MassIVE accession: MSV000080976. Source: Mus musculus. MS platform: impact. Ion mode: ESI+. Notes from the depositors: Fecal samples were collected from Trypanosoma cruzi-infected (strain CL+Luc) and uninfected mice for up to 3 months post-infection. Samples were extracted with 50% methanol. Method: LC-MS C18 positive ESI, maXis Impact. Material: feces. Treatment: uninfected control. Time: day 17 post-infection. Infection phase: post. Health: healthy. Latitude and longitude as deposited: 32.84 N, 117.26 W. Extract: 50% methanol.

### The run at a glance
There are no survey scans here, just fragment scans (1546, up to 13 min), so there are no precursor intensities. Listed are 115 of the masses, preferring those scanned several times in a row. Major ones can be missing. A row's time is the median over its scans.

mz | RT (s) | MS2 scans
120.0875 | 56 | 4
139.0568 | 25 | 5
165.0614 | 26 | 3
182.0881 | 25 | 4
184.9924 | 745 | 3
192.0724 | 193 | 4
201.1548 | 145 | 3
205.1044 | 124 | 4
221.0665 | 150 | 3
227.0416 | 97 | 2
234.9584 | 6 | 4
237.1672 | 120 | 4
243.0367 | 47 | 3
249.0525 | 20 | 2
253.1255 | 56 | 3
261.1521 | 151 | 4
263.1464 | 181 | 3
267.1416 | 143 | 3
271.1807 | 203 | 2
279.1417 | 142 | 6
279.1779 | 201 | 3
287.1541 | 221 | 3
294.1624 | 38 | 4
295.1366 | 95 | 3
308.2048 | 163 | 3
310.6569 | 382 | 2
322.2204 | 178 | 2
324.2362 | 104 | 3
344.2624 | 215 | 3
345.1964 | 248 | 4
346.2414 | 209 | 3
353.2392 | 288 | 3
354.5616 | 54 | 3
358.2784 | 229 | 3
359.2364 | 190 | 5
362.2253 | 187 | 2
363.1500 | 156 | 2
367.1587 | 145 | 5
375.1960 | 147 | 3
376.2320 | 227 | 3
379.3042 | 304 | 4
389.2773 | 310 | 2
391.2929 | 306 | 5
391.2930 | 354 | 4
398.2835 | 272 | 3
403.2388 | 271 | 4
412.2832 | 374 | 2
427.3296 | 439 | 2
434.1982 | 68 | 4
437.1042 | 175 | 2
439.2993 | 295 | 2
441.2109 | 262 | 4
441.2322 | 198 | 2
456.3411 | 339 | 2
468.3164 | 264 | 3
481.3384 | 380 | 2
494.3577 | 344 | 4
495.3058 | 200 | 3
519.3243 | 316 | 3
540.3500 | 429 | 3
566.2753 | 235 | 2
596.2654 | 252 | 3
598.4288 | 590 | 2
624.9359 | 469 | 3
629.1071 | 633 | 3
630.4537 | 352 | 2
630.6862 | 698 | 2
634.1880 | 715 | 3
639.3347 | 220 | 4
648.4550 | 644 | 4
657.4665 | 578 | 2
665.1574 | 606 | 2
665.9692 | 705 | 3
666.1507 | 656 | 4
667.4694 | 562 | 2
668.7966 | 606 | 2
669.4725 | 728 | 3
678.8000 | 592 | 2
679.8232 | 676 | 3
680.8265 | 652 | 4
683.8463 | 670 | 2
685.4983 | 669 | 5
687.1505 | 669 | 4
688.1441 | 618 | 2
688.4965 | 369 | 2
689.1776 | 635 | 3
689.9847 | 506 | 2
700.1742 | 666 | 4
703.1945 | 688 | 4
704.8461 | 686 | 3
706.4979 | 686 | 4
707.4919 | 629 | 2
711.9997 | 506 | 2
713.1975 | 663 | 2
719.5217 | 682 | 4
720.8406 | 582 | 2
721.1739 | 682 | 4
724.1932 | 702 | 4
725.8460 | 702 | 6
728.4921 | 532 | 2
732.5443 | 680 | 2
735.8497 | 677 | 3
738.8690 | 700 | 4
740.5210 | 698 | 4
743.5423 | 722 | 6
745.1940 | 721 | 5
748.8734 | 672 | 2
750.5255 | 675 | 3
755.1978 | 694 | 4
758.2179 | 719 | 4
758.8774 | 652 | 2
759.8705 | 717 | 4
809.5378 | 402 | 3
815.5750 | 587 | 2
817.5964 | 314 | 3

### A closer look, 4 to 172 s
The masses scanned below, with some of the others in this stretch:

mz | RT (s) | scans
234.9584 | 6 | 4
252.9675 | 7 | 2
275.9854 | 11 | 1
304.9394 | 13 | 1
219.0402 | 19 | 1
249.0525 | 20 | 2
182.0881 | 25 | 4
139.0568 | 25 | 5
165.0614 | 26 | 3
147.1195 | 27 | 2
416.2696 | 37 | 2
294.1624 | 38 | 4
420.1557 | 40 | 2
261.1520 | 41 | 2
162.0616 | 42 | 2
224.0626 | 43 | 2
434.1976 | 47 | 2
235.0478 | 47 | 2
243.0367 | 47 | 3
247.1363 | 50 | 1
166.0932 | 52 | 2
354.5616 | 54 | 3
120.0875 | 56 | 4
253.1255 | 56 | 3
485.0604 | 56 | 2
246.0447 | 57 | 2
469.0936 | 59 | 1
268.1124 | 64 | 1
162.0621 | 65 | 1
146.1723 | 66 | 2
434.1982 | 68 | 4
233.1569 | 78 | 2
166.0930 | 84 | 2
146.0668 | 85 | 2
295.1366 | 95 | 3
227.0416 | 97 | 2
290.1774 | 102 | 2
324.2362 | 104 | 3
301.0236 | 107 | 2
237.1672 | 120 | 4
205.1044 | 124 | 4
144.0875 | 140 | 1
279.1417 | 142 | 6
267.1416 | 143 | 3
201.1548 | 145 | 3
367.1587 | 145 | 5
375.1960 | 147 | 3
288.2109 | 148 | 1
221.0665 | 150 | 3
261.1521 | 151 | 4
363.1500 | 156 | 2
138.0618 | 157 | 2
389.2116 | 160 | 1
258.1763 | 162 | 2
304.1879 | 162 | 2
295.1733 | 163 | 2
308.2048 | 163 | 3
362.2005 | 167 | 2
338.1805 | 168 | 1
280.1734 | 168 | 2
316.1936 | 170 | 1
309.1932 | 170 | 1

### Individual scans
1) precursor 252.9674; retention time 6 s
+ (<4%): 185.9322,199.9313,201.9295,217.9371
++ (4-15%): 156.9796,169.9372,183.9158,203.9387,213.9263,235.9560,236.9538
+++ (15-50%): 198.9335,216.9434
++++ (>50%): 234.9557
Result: Likely inorganic or metal-containing ion. Estimated probability 0.80.

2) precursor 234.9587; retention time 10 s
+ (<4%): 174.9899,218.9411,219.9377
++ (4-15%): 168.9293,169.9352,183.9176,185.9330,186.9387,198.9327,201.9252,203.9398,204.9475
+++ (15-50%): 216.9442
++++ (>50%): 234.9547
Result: Likely inorganic or metal-containing ion. Estimated probability 0.80.

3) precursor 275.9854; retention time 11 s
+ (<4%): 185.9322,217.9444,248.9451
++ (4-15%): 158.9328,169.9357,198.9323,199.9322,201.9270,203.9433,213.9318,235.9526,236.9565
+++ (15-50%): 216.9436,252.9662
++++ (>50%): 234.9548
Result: Likely inorganic or metal-containing ion. Estimated probability 0.80.

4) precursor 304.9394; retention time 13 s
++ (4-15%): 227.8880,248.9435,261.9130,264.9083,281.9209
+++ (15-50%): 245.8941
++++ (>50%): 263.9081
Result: Likely inorganic or metal-containing ion. Estimated probability 0.80.

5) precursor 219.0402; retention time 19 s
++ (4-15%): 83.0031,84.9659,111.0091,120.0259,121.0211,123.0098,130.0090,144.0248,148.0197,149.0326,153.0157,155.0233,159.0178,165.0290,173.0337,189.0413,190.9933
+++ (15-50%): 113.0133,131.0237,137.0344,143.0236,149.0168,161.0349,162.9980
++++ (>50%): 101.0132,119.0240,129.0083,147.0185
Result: Precursor loses CH2O2 to 173.0337. Formula candidates: C6H13NaO5P+, score 0.08.

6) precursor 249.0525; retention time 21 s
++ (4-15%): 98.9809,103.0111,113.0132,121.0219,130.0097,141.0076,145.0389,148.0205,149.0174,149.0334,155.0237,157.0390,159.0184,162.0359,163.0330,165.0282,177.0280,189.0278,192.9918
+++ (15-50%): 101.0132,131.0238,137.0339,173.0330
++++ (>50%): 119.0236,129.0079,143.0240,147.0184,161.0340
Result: Reads as calcium adduct ion (CaC11H14N2Cl+). Estimated probability 0.58.

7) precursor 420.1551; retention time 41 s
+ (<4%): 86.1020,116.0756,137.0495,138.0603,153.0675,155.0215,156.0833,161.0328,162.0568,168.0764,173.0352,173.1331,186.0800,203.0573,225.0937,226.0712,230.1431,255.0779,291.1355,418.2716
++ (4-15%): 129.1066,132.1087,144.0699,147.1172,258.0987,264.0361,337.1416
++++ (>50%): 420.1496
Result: Formula candidates: C16H27N3O8P+, score 0.10.

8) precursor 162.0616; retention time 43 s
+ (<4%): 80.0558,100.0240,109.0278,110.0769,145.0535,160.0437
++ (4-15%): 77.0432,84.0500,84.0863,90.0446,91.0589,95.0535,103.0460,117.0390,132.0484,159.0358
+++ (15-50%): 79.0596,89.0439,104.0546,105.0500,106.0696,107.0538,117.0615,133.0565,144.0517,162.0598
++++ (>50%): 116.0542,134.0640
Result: C6H12NO2S+; most likely C6H11NO2S as [M+H]+. No structure assigned. Estimated probability 0.85.
Peak assignments: 162.0598 = precursor; 134.0640 = C5H12NOS+; 132.0484 = C5H10NOS+; 117.0390 = C5H9OS+; 116.0542 = C5H10NS+; 107.0538 = C4H11OS+; 106.0696 = C4H12NS+; 104.0546 = C4H10NS+; 91.0589 = C4H11S+; 89.0439 = C4H9S+; 77.0432 = C3H9S+

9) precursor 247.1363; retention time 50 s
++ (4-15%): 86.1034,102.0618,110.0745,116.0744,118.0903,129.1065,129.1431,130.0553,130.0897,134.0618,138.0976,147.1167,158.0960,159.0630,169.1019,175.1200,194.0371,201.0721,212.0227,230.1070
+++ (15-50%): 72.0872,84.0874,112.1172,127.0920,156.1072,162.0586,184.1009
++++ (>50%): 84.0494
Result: Ion formula probably C12H23O3S+. This spectrum alone may not be enough to confirm it. Some main peaks are unassigned, so the spectrum may be mixed.

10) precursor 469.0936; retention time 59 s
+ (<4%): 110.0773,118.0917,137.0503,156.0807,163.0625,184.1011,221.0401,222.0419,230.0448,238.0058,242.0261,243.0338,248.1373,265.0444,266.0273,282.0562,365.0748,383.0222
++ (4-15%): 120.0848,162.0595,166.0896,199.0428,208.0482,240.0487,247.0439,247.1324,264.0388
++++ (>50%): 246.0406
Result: Formula candidates: C19H21N2O10S+, score 0.27.

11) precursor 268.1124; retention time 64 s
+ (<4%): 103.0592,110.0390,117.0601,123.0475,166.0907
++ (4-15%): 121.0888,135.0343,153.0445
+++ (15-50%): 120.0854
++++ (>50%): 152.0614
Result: Formula candidates: C12H18N3O2S+, score 0.40.

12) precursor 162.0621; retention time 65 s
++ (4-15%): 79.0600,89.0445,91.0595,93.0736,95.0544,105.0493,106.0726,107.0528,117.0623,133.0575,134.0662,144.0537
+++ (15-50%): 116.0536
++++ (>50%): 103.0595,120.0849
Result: C6H12NO2S+; most likely C6H11NO2S as [M+H]+. No structure assigned. Some main peaks are unassigned, so the spectrum may be mixed.

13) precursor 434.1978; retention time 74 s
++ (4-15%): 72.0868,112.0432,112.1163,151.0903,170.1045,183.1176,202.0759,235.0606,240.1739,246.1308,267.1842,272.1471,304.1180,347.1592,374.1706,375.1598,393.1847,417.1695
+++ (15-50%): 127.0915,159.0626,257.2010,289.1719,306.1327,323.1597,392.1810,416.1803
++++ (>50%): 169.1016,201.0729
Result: Precursor loses C6H10O5 to 272.1471. Formula candidates: C21H28N3O7+, score 0.09.

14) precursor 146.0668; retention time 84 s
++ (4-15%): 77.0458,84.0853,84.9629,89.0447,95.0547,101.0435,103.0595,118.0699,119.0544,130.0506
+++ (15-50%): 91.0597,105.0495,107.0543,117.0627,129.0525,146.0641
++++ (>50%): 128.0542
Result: C6H12NOS+; most likely C6H11NOS as [M+H]+. No structure assigned. Estimated probability 0.86.
Peak assignments: 146.0641 = precursor; 128.0542 = C6H10NS+; 119.0544 = C5H11OS+; 118.0699 = C5H12NS+; 107.0543 = C4H11OS+; 103.0595 = C5H11S+; 101.0435 = C5H9S+; 91.0597 = C4H11S+

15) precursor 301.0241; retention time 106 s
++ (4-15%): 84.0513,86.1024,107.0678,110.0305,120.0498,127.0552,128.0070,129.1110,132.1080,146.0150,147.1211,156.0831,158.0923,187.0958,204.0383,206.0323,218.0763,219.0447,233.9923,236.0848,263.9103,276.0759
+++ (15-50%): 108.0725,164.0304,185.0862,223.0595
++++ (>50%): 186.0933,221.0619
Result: Formula candidates: C12H14ClN2OS2+, score 0.15.

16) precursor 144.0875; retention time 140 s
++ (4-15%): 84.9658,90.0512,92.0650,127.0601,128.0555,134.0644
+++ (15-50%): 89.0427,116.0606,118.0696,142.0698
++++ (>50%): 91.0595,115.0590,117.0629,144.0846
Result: C7H14NS+; most likely C7H13NS as [M+H]+. No structure assigned. Estimated probability 0.88.
Peak assignments: 144.0846 = precursor; 118.0696 = C5H12NS+; 115.0590 = C6H11S+; 91.0595 = C4H11S+; 89.0427 = C4H9S+

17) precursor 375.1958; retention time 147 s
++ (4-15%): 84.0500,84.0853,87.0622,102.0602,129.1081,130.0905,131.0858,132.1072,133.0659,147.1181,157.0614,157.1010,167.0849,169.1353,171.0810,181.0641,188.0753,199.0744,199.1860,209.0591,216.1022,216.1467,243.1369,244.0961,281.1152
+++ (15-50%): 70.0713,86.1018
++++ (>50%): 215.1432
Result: Reads as calcium adduct ion (CaC16H34N3O2Cl+). Estimated probability 0.60.

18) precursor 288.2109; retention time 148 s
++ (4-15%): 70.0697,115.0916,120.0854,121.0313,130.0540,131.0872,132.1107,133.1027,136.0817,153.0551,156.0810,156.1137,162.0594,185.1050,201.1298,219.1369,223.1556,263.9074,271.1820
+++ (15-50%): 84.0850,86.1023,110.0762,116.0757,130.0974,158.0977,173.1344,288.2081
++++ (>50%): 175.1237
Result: Not annotated.

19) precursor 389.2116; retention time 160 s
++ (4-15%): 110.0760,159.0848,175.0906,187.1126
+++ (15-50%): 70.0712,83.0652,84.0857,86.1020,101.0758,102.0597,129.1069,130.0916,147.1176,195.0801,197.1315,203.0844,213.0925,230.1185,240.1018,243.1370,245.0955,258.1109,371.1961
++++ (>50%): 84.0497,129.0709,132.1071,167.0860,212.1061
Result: No confident match or formula.

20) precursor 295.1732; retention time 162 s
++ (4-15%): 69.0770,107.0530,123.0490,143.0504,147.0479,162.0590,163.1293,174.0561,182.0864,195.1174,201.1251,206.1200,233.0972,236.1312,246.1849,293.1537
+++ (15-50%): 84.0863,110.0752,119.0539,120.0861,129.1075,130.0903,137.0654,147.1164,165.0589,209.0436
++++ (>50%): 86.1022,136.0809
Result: Precursor loses C5H8O4 to 163.1293.

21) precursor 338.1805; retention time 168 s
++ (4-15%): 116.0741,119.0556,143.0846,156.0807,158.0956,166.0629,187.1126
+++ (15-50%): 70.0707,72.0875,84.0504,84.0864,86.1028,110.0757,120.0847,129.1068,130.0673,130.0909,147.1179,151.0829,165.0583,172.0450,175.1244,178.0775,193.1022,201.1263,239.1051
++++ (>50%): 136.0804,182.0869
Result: Unassigned.

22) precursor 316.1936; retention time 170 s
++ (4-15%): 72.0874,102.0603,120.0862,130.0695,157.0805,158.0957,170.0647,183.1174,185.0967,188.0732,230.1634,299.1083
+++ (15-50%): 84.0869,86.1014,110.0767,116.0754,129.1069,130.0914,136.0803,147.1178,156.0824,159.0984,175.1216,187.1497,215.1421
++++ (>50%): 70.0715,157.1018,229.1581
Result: Precursor loses C5H7NO3 to 187.1497.

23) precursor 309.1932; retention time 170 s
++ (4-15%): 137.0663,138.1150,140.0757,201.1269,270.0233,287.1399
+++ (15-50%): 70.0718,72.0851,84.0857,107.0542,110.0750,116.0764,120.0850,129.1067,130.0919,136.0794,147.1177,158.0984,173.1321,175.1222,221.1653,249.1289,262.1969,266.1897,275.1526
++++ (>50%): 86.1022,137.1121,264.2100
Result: Composition C15H25N4O3+; not identified further. A better scan would help confirm this. Some main peaks are unassigned, so the spectrum may be mixed.

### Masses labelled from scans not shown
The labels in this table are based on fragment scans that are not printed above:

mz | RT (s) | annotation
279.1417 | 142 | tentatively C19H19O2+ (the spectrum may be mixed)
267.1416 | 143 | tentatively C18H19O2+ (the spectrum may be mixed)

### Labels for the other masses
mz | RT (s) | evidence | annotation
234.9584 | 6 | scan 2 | probably an inorganic or metal-containing ion
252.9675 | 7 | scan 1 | probably an inorganic or metal-containing ion
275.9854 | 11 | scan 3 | probably an inorganic or metal-containing ion
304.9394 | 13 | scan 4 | probably an inorganic or metal-containing ion
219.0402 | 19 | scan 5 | unlabelled
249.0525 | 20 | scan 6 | probably a calcium adduct ion
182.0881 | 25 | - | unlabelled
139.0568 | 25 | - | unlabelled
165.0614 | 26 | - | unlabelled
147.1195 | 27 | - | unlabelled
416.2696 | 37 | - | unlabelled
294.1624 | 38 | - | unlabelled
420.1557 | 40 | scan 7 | unlabelled
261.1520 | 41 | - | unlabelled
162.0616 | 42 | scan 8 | probably C6H11NO2S [M+H]+
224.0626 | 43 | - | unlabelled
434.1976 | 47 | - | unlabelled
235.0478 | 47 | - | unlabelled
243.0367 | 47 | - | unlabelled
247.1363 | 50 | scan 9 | tentatively C12H23O3S+ (the spectrum may be mixed)
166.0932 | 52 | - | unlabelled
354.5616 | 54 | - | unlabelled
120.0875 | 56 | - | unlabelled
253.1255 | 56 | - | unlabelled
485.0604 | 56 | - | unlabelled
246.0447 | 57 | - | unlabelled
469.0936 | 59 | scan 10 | unlabelled
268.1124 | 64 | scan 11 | unlabelled
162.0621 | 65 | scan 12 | probably C6H11NO2S [M+H]+ (the spectrum may be mixed)
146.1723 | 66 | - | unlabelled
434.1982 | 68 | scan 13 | unlabelled
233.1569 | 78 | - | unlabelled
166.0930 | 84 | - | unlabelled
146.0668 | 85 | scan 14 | probably C6H11NOS [M+H]+
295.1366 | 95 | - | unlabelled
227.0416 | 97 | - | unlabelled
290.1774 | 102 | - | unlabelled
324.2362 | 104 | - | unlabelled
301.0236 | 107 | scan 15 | unlabelled
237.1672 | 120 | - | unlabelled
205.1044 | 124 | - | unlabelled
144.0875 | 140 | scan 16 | probably C7H13NS [M+H]+
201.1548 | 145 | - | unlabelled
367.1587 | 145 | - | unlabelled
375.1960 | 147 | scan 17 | probably a calcium adduct ion
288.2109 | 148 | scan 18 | unlabelled
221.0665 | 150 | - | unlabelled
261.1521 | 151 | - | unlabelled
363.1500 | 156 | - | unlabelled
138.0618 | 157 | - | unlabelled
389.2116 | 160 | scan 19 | unlabelled
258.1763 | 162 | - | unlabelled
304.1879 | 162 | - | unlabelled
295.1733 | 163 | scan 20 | unlabelled
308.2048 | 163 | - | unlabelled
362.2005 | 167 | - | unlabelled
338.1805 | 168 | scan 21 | unlabelled
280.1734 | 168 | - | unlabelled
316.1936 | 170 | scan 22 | unlabelled
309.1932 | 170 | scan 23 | probably C15H25N4O3+ (the spectrum may be mixed)